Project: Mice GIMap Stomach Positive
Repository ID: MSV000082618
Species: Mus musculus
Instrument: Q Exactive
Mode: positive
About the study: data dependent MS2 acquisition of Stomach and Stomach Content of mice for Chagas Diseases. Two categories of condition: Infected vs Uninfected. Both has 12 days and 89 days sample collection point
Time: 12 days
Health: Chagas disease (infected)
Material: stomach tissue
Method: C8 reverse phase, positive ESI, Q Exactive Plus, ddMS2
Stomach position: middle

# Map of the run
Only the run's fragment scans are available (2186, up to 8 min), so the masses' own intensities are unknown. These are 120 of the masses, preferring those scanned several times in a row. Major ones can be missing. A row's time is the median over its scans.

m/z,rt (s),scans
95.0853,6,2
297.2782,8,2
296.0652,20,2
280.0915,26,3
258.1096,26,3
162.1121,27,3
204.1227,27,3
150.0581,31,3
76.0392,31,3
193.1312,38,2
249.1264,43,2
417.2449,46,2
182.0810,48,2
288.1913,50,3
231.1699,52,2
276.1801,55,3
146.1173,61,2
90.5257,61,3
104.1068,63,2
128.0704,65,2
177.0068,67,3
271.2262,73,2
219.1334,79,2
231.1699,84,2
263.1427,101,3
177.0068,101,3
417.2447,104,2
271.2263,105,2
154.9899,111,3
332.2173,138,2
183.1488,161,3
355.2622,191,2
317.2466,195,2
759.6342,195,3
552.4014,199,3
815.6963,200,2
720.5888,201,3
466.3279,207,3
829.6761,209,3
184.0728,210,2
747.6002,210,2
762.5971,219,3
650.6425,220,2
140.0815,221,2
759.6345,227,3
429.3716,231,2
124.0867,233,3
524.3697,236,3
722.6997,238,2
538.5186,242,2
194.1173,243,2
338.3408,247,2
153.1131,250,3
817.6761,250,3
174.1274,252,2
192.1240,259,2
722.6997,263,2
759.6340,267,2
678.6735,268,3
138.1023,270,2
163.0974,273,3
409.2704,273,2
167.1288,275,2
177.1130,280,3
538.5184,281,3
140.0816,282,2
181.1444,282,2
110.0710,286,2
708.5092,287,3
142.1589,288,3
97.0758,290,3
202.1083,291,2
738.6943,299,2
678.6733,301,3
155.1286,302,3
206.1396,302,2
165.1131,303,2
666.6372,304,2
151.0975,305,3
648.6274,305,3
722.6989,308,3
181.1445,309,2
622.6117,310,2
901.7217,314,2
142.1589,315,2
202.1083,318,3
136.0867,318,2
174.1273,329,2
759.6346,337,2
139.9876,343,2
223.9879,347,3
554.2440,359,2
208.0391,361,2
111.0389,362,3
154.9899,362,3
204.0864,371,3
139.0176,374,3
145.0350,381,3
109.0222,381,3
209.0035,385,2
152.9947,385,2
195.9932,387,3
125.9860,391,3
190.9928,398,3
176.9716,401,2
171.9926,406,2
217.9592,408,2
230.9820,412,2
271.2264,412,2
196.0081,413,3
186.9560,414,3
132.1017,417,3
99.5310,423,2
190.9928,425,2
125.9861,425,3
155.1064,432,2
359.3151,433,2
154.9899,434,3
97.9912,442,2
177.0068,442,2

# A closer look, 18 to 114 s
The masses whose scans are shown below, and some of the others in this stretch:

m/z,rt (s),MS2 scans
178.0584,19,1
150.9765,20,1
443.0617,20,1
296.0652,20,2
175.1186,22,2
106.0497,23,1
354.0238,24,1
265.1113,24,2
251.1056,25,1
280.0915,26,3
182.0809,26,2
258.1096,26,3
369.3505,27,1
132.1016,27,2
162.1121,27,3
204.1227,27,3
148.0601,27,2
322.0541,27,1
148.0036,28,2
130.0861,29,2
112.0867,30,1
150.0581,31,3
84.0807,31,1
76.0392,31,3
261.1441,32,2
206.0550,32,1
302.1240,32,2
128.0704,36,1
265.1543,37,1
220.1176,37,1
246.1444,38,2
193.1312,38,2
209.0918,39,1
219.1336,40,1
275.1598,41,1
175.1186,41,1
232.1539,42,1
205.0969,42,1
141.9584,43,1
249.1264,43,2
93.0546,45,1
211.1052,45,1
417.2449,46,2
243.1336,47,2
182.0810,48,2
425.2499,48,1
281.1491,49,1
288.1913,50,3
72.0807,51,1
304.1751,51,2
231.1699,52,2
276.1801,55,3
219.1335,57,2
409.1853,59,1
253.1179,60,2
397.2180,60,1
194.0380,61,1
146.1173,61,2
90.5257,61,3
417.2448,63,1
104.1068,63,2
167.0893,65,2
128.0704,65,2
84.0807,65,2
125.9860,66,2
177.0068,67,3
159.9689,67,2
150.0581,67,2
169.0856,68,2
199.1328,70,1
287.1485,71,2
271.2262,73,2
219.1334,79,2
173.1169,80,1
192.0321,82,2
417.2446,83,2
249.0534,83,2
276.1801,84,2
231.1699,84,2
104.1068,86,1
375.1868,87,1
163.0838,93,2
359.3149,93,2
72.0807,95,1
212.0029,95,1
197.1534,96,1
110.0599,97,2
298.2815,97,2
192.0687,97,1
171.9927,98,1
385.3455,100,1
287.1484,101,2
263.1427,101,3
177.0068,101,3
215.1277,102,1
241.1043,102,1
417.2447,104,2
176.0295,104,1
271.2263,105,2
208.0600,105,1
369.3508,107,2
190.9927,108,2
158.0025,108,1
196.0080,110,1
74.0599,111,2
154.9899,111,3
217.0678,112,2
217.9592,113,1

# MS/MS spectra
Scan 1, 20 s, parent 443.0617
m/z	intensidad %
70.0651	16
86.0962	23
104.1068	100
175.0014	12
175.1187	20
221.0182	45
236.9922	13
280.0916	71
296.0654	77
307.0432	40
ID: Low-mass fragments fit 104.1068 C5H14NO+, 86.0962 C5H12N+, 70.0651 C4H8N+. No formula scored well. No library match.

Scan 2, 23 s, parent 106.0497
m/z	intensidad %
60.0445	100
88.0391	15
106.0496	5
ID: Likely SERINE, NC(CO)C(=O)O (C3H7NO3, [M+H]+). Estimated probability 0.82. Class: Carboxylic acids and derivatives.
Fragment ions: 106.0496 = C3H8NO3+ precursor; 88.0391 = C3H6NO2+ (H2O lost); 60.0445 = C2H6NO+ (CH2O2 lost)
Candidates for C3H7NO3 [M+H]+, with the chance of each: SERINE, NC(CO)C(=O)O (0.82); not listed (0.18)

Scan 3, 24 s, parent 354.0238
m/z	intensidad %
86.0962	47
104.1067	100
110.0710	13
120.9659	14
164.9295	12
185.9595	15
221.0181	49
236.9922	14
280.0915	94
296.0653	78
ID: Low-mass fragments fit 110.0710 C5H8N3+, 104.1067 C5H14NO+, 86.0962 C5H12N+. No formula scored well. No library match.

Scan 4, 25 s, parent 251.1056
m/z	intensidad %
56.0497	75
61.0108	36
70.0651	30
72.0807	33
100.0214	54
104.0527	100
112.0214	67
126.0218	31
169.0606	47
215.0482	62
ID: Tentatively H-Met-Thr-OH, CSCCC(N)C(=O)NC(C(=O)O)C(C)O or a related isomer (C9H18N2O4S, [M+H]+). Estimated probability 0.51. Class: Carboxylic acids and derivatives.
Fragment ions: 169.0606 = C7H9N2O3+; 126.0218 = C2H8NO3S+; 112.0214 = C5H6NS+; 104.0527 = C4H10NS+; 100.0214 = C4H6NS+; 72.0807 = C4H10N+; 70.0651 = C4H8N+; 61.0108 = C2H5S+; 56.0497 = C3H6N+

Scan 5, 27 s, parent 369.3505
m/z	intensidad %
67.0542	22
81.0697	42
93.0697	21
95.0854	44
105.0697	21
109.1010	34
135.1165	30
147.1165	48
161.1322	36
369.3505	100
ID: Level 4: C27H45+.
Fragment ions: 369.3505 = C27H45+ precursor; 161.1322 = C12H17+; 147.1165 = C11H15+; 135.1165 = C10H15+; 109.1010 = C8H13+; 105.0697 = C8H9+; 95.0854 = C7H11+; 93.0697 = C7H9+; 81.0697 = C6H9+; 67.0542 = C5H7+

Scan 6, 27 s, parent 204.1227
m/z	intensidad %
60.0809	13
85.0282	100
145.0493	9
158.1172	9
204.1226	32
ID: Composition C9H18NO4+; not identified further. Estimated probability 1.00. Class: Carboxylic acids and derivatives.
Fragment ions: 204.1226 = C9H18NO4+ precursor; 158.1172 = C8H16NO2+ (CH2O2 lost); 145.0493 = C6H9O4+ (C3H9N lost); 85.0282 = C4H5O2+; 60.0809 = C3H10N+

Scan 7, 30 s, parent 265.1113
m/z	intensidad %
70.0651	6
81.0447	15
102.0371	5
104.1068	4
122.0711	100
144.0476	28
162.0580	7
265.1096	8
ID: Composition C12H17N4OS+; not identified further. Estimated probability 1.00. Class: Diazines.
Fragment ions: 265.1096 = C12H17N4OS+ precursor; 144.0476 = C6H10NOS+; 122.0711 = C6H8N3+; 102.0371 = C4H8NS+; 81.0447 = C4H5N2+; 70.0651 = C4H8N+

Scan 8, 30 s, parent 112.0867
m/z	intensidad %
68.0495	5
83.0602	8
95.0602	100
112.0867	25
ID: [M+H]+ of C5H9N3: Histamine, NCCc1c[nH]cn1. Estimated probability 0.97. Class: Organonitrogen compounds.
Fragment ions: 112.0867 = C5H10N3+ precursor; 95.0602 = C5H7N2+ (NH3 lost); 83.0602 = C4H7N2+ (CH3N lost); 68.0495 = C4H6N+ (CH4N2 lost)
Candidates for C5H9N3 [M+H]+, with the chance of each: Histamine, NCCc1c[nH]cn1 (0.97); not listed (0.03)

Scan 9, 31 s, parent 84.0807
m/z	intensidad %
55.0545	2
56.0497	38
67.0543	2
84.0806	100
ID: Composition C5H10N+; not identified further. Estimated probability 1.00.
Fragment ions: 84.0806 = C5H10N+ precursor; 67.0543 = C5H7+ (NH3 lost); 56.0497 = C3H6N+ (C2H4 lost); 55.0545 = C4H7+ (CH3N lost)

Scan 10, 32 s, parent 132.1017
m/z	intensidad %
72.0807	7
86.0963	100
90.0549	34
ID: Ion C6H14NO2+, likely [M+H]+ of C6H13NO2; structure open. Estimated probability 0.97. Class: Carboxylic acids and derivatives.
Fragment ions: 90.0549 = C3H8NO2+ (C3H6 lost); 86.0963 = C5H12N+ (CH2O2 lost); 72.0807 = C4H10N+ (C2H4O2 lost)
Candidates for C6H13NO2 [M+H]+, with the chance of each: Leucine, CC(C)CC(N)C(=O)O (0.47); Isoleucine, CCC(C)C(N)C(=O)O (0.06); not listed (0.47)

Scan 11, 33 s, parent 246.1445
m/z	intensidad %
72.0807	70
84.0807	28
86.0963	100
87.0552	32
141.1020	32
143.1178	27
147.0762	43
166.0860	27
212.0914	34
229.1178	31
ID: Ion C10H20N3O4+, likely [M+H]+ of C10H19N3O4; structure open. Estimated probability 0.95. Class: Carboxylic acids and derivatives.
Fragment ions: 229.1178 = C10H17N2O4+ (NH3 lost); 166.0860 = C9H12NO2+; 147.0762 = C5H11N2O3+ (C5H9NO lost); 143.1178 = C7H15N2O+; 141.1020 = C7H13N2O+; 87.0552 = C3H7N2O+; 86.0963 = C5H12N+; 84.0807 = C5H10N+; 72.0807 = C4H10N+

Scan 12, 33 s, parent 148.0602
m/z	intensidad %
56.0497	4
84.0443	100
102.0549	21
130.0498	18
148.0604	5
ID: glutamic acid, C5H9NO4, [M+H]+, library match (level 2). SMILES OC(=O)CCC(N)C(=O)O Regioisomers cannot be ruled out by MS2. (Carboxylic acids and derivatives).
Fragment ions: 148.0604 = C5H10NO4+ precursor; 130.0498 = C5H8NO3+ (H2O lost); 102.0549 = C4H8NO2+ (CH2O2 lost); 84.0443 = C4H6NO+ (CH2O2 + H2O lost); 56.0497 = C3H6N+ (C2H4O4 lost)

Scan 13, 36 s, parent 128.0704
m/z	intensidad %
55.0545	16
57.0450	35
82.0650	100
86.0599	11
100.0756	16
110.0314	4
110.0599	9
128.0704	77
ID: Composition C6H10NO2+; not identified further. Estimated probability 1.00.
Fragment ions: 128.0704 = C6H10NO2+ precursor; 110.0599 = C6H8NO+ (H2O lost); 100.0756 = C5H10NO+ (CO lost); 86.0599 = C4H8NO+ (C2H2O lost); 82.0650 = C5H8N+ (CH2O2 lost); 55.0545 = C4H7+ (C2H3NO2 lost)

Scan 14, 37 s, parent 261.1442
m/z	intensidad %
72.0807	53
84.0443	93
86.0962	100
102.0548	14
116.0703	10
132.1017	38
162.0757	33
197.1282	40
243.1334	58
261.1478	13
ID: Ion C11H21N2O5+, likely [M+H]+ of C11H20N2O5; structure open. Estimated probability 0.99. Class: Carboxylic acids and derivatives.
Fragment ions: 243.1334 = C11H19N2O4+ (H2O lost); 197.1282 = C10H17N2O2+ (CH2O2 + H2O lost); 162.0757 = C6H12NO4+ (C5H9NO lost); 132.1017 = C6H14NO2+; 116.0703 = C5H10NO2+; 102.0548 = C4H8NO2+; 86.0962 = C5H12N+; 84.0443 = C4H6NO+; 72.0807 = C4H10N+
Candidates for C11H20N2O5 [M+H]+, with the chance of each: glutamylisoleucine, CCC(C)C(NC(=O)C(N)CCC(=O)O)C(=O)O (0.10); Glu-Leu, CC(C)CC(NC(=O)C(N)CCC(=O)O)C(=O)O (0.07); not listed (0.83)

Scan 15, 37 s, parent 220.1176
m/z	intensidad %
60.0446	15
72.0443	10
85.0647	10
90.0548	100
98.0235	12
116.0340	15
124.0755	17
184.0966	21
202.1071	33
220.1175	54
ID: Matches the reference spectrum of pantothenic acid. Formula C9H17NO5, ion [M+H]+, structure CC(C)(CO)C(O)C(=O)NCCC(=O)O. (Organooxygen compounds).
Fragment ions: 220.1175 = C9H18NO5+ precursor; 202.1071 = C9H16NO4+ (H2O lost); 184.0966 = C9H14NO3+ (2 H2O lost); 124.0755 = C7H10NO+; 116.0340 = C4H6NO3+ (*C(=O)NCCC(=O)O); 98.0235 = C4H4NO2+; 90.0548 = C3H8NO2+; 85.0647 = C5H9O+; 72.0443 = C3H6NO+

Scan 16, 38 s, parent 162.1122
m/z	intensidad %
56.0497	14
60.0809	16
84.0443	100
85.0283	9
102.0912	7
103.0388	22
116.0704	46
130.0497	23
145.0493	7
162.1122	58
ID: Composition C7H16NO3+; not identified further. Estimated probability 1.00. Class: Organonitrogen compounds.
Fragment ions: 162.1122 = C7H16NO3+ precursor; 116.0704 = C5H10NO2+ (C2H6O lost); 103.0388 = C4H7O3+ (C3H9N lost); 102.0912 = C5H12NO+ (C2H4O2 lost); 85.0283 = C4H5O2+; 84.0443 = C4H6NO+; 60.0809 = C3H10N+; 56.0497 = C3H6N+

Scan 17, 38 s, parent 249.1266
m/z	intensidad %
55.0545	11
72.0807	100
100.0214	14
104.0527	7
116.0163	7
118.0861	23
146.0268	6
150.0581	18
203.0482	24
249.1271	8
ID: [M+H]+ of C10H20N2O3S; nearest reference CSCCC(NC(=O)C(N)C(C)C)C(=O)O, or a close isomer. (Carboxylic acids and derivatives).
Fragment ions: 249.1271 = C10H21N2O3S+ precursor; 150.0581 = C5H12NO2S+ (C5H9NO lost); 104.0527 = C4H10NS+; 72.0807 = C4H10N+; 55.0545 = C4H7+

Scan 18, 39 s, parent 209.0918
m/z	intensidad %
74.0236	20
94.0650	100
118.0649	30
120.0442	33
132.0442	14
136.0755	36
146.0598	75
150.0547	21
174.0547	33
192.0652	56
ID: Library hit: Kynurenine; C10H12N2O3; [M+H]+; Nc1ccccc1C(=O)CC(N)C(=O)O. Class: Organic oxygen compounds > Organooxygen compounds.
Fragment ions: 192.0652 = C10H10NO3+ (NH3 lost); 174.0547 = C10H8NO2+ (H2O + NH3 lost); 150.0547 = C8H8NO2+ (C2H5NO lost); 146.0598 = C9H8NO+ (CH5NO2 lost); 136.0755 = C8H10NO+ (*CC(=O)c1ccccc1N); 132.0442 = C8H6NO+ (C2H7NO2 lost); 120.0442 = C7H6NO+ (*C(=O)c1ccccc1N); 118.0649 = C8H8N+ (C2H5NO3 lost); 94.0650 = C6H8N+ (*c1ccccc1N); 74.0236 = C2H4NO2+

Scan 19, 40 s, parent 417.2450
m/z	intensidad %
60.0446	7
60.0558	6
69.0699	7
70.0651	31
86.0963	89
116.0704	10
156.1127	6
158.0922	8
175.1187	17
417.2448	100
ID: Ion C17H33N6O6+, likely [M+H]+ of C17H32N6O6; structure open. Estimated probability 1.00. Class: Polypeptides.
Fragment ions: 417.2448 = C17H33N6O6+ precursor; 175.1187 = C6H15N4O2+; 158.0922 = C6H12N3O2+; 156.1127 = C7H14N3O+; 116.0704 = C5H10NO2+; 86.0963 = C5H12N+; 70.0651 = C4H8N+; 69.0699 = C5H9+; 60.0446 = C2H6NO+

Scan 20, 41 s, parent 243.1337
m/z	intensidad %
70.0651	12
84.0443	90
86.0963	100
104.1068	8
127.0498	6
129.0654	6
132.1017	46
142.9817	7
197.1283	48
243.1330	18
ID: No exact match. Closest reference: Pyroglutamylvaline, CC(C)C(NC(=O)C1CCC(=O)N1)C(=O)O ([M+H]+ 229.1183), shifted by +14.0157 (+CH2). Formula C11H18N2O4, [M+H]+. Treat the relationship as a lead only.
Fragment ions: 243.1330 = C11H19N2O4+ precursor; 197.1283 = C10H17N2O2+ (CH2O2 lost); 132.1017 = C6H14NO2+; 129.0654 = C5H9N2O2+; 86.0963 = C5H12N+; 84.0443 = C4H6NO+; 70.0651 = C4H8N+

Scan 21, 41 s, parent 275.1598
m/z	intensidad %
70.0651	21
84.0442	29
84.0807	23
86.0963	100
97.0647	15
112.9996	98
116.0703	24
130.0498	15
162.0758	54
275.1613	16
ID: Ion C12H23N2O5+, likely [M+H]+ of C12H22N2O5; structure open. Estimated probability 0.99. Class: Carboxylic acids and derivatives.
Fragment ions: 275.1613 = C12H23N2O5+ precursor; 162.0758 = C6H12NO4+; 130.0498 = C5H8NO3+; 116.0703 = C5H10NO2+; 97.0647 = C6H9O+; 86.0963 = C5H12N+; 84.0807 = C5H10N+; 84.0442 = C4H6NO+; 70.0651 = C4H8N+

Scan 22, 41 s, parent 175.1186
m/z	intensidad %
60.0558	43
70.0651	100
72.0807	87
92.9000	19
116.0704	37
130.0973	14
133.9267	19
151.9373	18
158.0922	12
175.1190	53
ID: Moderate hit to Arginine, N=C(N)NCCCC(N)C(=O)O; C6H14N4O2 as [M+H]+. The formula is firmer than the structure. Belongs to Organic acids and derivatives / Carboxylic acids and derivatives.
Fragment ions: 175.1190 = C6H15N4O2+ precursor; 158.0922 = C6H12N3O2+ (NH3 lost); 130.0973 = C5H12N3O+ (CH3NO lost); 116.0704 = C5H10NO2+ (CH5N3 lost); 72.0807 = C4H10N+; 70.0651 = C4H8N+

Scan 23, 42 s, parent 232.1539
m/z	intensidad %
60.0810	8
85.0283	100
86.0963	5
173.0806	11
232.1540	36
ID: Lipid: CAR 4:0 (C11H21NO4, [M+H]+). Branching and the place of the chain on the backbone are not determined.
Fragment ions: 232.1540 = C11H22NO4+ precursor; 173.0806 = C8H13O4+ (C3H9N lost); 86.0963 = C5H12N+; 85.0283 = C4H5O2+; 60.0810 = C3H10N+

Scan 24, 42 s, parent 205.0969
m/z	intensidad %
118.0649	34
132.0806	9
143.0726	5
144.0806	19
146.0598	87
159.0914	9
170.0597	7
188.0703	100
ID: [M+H]+, C11H12N2O2, NC(Cc1c[nH]c2ccccc12)C(=O)O, Tryptophan [level 2]. Class: Organoheterocyclic compounds / Indoles and derivatives.
Fragment ions: 188.0703 = C11H10NO2+ (NH3 lost); 170.0597 = C11H8NO+ (H2O + NH3 lost); 159.0914 = C10H11N2+ tryptophan immonium; 146.0598 = C9H8NO+ (C2H5NO lost); 144.0806 = C10H10N+ (CH3NO2 lost); 132.0806 = C9H10N+ (*Cc1c[nH]c2ccccc12); 118.0649 = C8H8N+ (*c1c[nH]c2ccccc12)

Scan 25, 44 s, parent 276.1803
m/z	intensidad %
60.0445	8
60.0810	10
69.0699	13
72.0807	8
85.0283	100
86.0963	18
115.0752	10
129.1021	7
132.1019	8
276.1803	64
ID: acylcarnitine; CAR 6:0;O; C13H25NO5; [M+H]+. Only the carbons, unsaturation and extra oxygens of the chain are known.
Fragment ions: 276.1803 = C13H26NO5+ precursor; 132.1019 = C6H14NO2+; 115.0752 = C6H11O2+; 86.0963 = C5H12N+; 85.0283 = C4H5O2+; 72.0807 = C4H10N+; 69.0699 = C5H9+; 60.0810 = C3H10N+; 60.0445 = C2H6NO+

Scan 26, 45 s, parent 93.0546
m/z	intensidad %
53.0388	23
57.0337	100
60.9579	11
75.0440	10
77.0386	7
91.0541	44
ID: Ion C3H9O3+, likely [M+H]+ of C3H8O3; structure open. Estimated probability 1.00. Class: Organooxygen compounds.
Fragment ions: 75.0440 = C3H7O2+ (H2O lost); 57.0337 = C3H5O+ (2 H2O lost)
Candidates for C3H8O3 [M+H]+, with the chance of each: Glycerol, OCC(O)CO (0.62); not listed (0.38)

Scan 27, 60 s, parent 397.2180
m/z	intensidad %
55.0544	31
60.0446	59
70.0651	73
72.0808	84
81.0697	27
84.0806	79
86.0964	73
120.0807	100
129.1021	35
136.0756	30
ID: Low-mass fragments fit 136.0756 C8H10NO+, 129.1021 C6H13N2O+, 120.0807 C8H10N+, 86.0964 C5H12N+, 84.0806 C5H10N+, 81.0697 C6H9+, 72.0808 C4H10N+, 70.0651 C4H8N+, 60.0446 C2H6NO+, 55.0544 C4H7+. Tentative formulas, best first: C17H29N6O5+, score 0.18. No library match.

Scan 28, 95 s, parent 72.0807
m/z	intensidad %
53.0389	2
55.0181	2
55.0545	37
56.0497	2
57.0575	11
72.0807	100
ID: Composition C4H10N+; not identified further. Estimated probability 1.00.
Fragment ions: 72.0807 = C4H10N+ precursor; 56.0497 = C3H6N+ (CH4 lost); 55.0545 = C4H7+ (NH3 lost)

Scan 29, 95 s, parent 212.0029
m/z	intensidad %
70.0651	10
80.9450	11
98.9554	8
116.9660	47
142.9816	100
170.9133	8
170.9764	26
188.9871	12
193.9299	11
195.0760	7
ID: No formula scored well. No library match.

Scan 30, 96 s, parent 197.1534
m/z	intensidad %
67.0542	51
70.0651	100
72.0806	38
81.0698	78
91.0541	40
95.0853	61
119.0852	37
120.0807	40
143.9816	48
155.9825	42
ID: Low-mass fragments fit 95.0853 C7H11+, 81.0698 C6H9+, 67.0542 C5H7+. No formula scored well. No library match.

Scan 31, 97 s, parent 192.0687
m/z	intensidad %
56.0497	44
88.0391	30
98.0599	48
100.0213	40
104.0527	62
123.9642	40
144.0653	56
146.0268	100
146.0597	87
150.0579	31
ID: Likely N-acetyl-dl-methionine, CSCCC(NC(C)=O)C(=O)O (C7H13NO3S, [M+H]+). Estimated probability 0.84. Class: Carboxylic acids and derivatives.
Fragment ions: 150.0579 = C5H12NO2S+ (C2H2O lost); 146.0268 = C5H8NO2S+ (C2H6O lost); 144.0653 = C6H10NO3+ (CH4S lost); 104.0527 = C4H10NS+ (C3H4O3 lost); 100.0213 = C4H6NS+ (C3H8O3 lost); 98.0599 = C5H8NO+ (C2H6O2S lost); 88.0391 = C3H6NO2+; 56.0497 = C3H6N+
Candidates for C7H13NO3S [M+H]+, with the chance of each: N-acetyl-dl-methionine, CSCCC(NC(C)=O)C(=O)O (0.84); not listed (0.16)

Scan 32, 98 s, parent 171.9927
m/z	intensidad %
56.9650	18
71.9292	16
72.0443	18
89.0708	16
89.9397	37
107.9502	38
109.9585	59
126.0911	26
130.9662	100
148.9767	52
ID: Likely iron adduct ion: FeC4H8N2O2+. This scan alone may not settle the call. Estimated probability 0.88.

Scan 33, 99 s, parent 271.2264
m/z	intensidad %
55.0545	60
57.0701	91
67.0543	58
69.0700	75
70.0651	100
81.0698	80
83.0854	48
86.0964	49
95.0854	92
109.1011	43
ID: Low-mass fragments fit 109.1011 C8H13+, 95.0854 C7H11+, 83.0854 C6H11+, 81.0698 C6H9+, 70.0651 C4H8N+, 69.0700 C5H9+, 67.0543 C5H7+, 57.0701 C4H9+, 55.0545 C4H7+. No formula scored well. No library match.

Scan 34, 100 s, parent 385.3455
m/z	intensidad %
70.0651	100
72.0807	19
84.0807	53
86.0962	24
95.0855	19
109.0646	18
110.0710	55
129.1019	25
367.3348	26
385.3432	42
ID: Neutral losses: H2O to 367.3348. Low-mass fragments fit 129.1019 C6H13N2O+, 110.0710 C5H8N3+, 109.0646 C7H9O+, 95.0855 C7H11+, 86.0962 C5H12N+, 84.0807 C5H10N+, 72.0807 C4H10N+, 70.0651 C4H8N+. No formula scored well. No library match.

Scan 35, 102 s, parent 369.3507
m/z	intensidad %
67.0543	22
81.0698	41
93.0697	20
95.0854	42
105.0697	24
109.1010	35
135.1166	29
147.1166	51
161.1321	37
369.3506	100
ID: Low-mass fragments fit 161.1321 C12H17+, 147.1166 C11H15+, 135.1166 C10H15+, 109.1010 C8H13+, 105.0697 C8H9+, 95.0854 C7H11+, 93.0697 C7H9+, 81.0698 C6H9+, 67.0543 C5H7+. No formula scored well. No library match.

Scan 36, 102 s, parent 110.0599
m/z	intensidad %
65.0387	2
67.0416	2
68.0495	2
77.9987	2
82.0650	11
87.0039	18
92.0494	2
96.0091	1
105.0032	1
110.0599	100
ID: Ion formula probably C6H8NO+.

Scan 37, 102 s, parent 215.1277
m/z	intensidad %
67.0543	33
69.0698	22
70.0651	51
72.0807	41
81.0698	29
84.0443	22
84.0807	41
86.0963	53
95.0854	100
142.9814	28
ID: Neutral losses: C6H10O4 to 69.0698. Low-mass fragments fit 95.0854 C7H11+, 86.0963 C5H12N+, 84.0807 C5H10N+, 81.0698 C6H9+, 72.0807 C4H10N+, 70.0651 C4H8N+, 69.0698 C5H9+, 67.0543 C5H7+. No formula scored well. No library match.

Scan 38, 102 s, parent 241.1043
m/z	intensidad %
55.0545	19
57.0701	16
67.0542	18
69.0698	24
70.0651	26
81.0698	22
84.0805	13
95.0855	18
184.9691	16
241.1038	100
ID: Low-mass fragments fit 95.0855 C7H11+, 84.0805 C5H10N+, 81.0698 C6H9+, 70.0651 C4H8N+, 69.0698 C5H9+, 67.0542 C5H7+, 57.0701 C4H9+, 55.0545 C4H7+. No formula scored well. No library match.

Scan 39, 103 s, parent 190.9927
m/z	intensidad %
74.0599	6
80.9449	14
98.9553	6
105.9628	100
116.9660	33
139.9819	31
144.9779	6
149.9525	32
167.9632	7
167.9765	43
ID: Reads as inorganic or metal-containing ion. Estimated probability 0.80.

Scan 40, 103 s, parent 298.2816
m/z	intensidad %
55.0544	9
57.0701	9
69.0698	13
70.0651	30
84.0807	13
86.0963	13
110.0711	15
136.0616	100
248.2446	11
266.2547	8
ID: Low-mass fragments fit 86.0963 C5H12N+, 84.0807 C5H10N+, 70.0651 C4H8N+, 69.0698 C5H9+, 57.0701 C4H9+, 55.0544 C4H7+. No formula scored well. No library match.

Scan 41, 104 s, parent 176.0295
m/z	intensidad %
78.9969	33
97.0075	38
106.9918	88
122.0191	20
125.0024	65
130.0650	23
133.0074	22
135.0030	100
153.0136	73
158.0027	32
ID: No formula scored well. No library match.

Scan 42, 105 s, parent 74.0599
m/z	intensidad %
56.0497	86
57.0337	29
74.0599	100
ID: [M+H]+ of C3H7NO; best candidate, uncertain: Aminoacetone, CC(=O)CN. Estimated probability 0.52.
Fragment ions: 74.0599 = C3H8NO+ precursor; 57.0337 = C3H5O+ (NH3 lost); 56.0497 = C3H6N+ (H2O lost)
Candidates for C3H7NO [M+H]+, with the chance of each: Aminoacetone, CC(=O)CN (0.52); not listed (0.48)

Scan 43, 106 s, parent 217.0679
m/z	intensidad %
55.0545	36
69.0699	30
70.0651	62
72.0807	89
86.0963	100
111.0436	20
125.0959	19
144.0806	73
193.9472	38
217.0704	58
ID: Low-mass fragments fit 144.0806 C10H10N+, 70.0651 C4H8N+, 55.0545 C4H7+. No formula scored well. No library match.

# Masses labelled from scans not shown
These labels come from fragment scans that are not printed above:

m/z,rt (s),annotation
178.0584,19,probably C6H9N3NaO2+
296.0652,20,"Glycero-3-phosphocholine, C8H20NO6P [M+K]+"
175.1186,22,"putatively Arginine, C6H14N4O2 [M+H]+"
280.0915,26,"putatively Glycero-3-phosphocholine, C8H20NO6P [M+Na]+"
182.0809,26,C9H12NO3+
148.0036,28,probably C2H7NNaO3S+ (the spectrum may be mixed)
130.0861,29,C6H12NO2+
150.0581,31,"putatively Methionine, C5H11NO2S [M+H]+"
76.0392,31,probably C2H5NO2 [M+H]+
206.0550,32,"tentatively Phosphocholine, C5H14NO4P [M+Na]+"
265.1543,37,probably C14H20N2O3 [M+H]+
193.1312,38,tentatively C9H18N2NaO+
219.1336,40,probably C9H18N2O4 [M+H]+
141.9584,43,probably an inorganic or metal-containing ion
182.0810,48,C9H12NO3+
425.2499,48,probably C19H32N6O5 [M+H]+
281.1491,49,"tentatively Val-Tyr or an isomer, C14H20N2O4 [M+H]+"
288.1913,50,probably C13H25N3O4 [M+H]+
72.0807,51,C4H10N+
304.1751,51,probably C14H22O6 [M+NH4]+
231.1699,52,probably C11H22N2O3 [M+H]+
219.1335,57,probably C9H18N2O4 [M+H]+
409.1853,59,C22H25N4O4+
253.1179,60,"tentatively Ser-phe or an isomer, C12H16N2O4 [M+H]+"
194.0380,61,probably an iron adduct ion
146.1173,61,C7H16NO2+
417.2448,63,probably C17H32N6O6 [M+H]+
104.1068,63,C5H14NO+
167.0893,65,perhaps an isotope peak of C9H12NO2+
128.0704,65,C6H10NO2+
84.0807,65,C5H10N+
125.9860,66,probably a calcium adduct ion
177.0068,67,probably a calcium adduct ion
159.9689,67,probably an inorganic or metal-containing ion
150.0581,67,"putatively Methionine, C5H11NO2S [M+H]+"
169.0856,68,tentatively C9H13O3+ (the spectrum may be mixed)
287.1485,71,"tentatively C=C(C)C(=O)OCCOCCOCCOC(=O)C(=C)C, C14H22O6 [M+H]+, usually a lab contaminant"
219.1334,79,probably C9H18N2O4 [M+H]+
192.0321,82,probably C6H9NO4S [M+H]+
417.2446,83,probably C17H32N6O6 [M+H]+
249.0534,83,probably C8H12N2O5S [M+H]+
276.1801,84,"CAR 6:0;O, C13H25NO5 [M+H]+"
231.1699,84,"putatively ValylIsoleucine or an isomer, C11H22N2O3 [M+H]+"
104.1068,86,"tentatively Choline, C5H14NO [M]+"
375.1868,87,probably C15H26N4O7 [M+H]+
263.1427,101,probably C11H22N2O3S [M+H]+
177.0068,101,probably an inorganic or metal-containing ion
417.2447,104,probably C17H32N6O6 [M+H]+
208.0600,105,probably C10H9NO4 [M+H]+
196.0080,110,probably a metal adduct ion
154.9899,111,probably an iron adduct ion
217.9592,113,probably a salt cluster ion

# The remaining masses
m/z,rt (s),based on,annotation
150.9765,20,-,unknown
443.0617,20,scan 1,unknown
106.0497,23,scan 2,"likely SERINE, C3H7NO3 [M+H]+"
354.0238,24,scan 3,unknown
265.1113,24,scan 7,C12H17N4OS+
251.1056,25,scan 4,"tentatively H-Met-Thr-OH or an isomer, C9H18N2O4S [M+H]+"
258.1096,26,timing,probably [M+H]+ of the molecule that gives 280.0915 (putatively Glycero-3-phosphocholine)
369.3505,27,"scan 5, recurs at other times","C27H45+ (perhaps background, or a peak's tail)"
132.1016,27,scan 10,probably C6H13NO2 [M+H]+
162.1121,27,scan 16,C7H16NO3+
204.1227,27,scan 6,C9H18NO4+
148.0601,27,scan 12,"putatively glutamic acid, C5H9NO4 [M+H]+"
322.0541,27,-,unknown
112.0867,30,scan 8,"Histamine, C5H9N3 [M+H]+"
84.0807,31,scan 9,C5H10N+
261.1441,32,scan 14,probably C11H20N2O5 [M+H]+
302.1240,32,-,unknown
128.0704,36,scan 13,C6H10NO2+
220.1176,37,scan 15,"putatively pantothenic acid, C9H17NO5 [M+H]+"
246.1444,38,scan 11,probably C10H19N3O4 [M+H]+
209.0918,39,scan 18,"putatively Kynurenine, C10H12N2O3 [M+H]+"
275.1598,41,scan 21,probably C12H22N2O5 [M+H]+
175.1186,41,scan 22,"tentatively Arginine or an isomer, C6H14N4O2 [M+H]+"
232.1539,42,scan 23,"CAR 4:0, C11H21NO4 [M+H]+"
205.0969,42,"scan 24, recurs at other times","putatively Tryptophan, C11H12N2O2 [M+H]+ (perhaps background, or a peak's tail)"
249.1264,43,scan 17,"tentatively CSCCC(NC(=O)C(N)C(C)C)C(=O)O or an isomer, C10H20N2O3S [M+H]+"
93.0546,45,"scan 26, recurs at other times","probably C3H8O3 [M+H]+ (perhaps background, or a peak's tail)"
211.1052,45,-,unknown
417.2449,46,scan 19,probably C17H32N6O6 [M+H]+
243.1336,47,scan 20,probably C11H18N2O4 [M+H]+
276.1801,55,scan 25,"CAR 6:0;O, C13H25NO5 [M+H]+"
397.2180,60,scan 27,unknown
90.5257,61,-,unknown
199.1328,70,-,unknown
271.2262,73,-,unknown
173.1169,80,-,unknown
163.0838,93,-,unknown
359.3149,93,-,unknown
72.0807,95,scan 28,C4H10N+
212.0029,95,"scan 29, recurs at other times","unknown (perhaps background, or a peak's tail)"
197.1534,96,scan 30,unknown
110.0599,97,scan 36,tentatively C6H8NO+
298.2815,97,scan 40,unknown
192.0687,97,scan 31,"likely N-acetyl-dl-methionine, C7H13NO3S [M+H]+"
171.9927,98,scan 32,probably an iron adduct ion
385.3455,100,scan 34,unknown
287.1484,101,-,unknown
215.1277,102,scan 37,unknown
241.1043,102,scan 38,unknown
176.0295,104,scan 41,unknown
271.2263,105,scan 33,unknown
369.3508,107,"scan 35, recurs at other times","unknown (perhaps background, or a peak's tail)"
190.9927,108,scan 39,probably an inorganic or metal-containing ion
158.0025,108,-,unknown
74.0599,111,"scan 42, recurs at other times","tentatively Aminoacetone, C3H7NO [M+H]+ (perhaps background, or a peak's tail)"
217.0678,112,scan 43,unknown

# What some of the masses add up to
- At 26 s, 2 masses probably come from one molecule, putatively Glycero-3-phosphocholine (C8H20NO6P): 280.0915 [M+Na]+ and 258.1096 [M+H]+.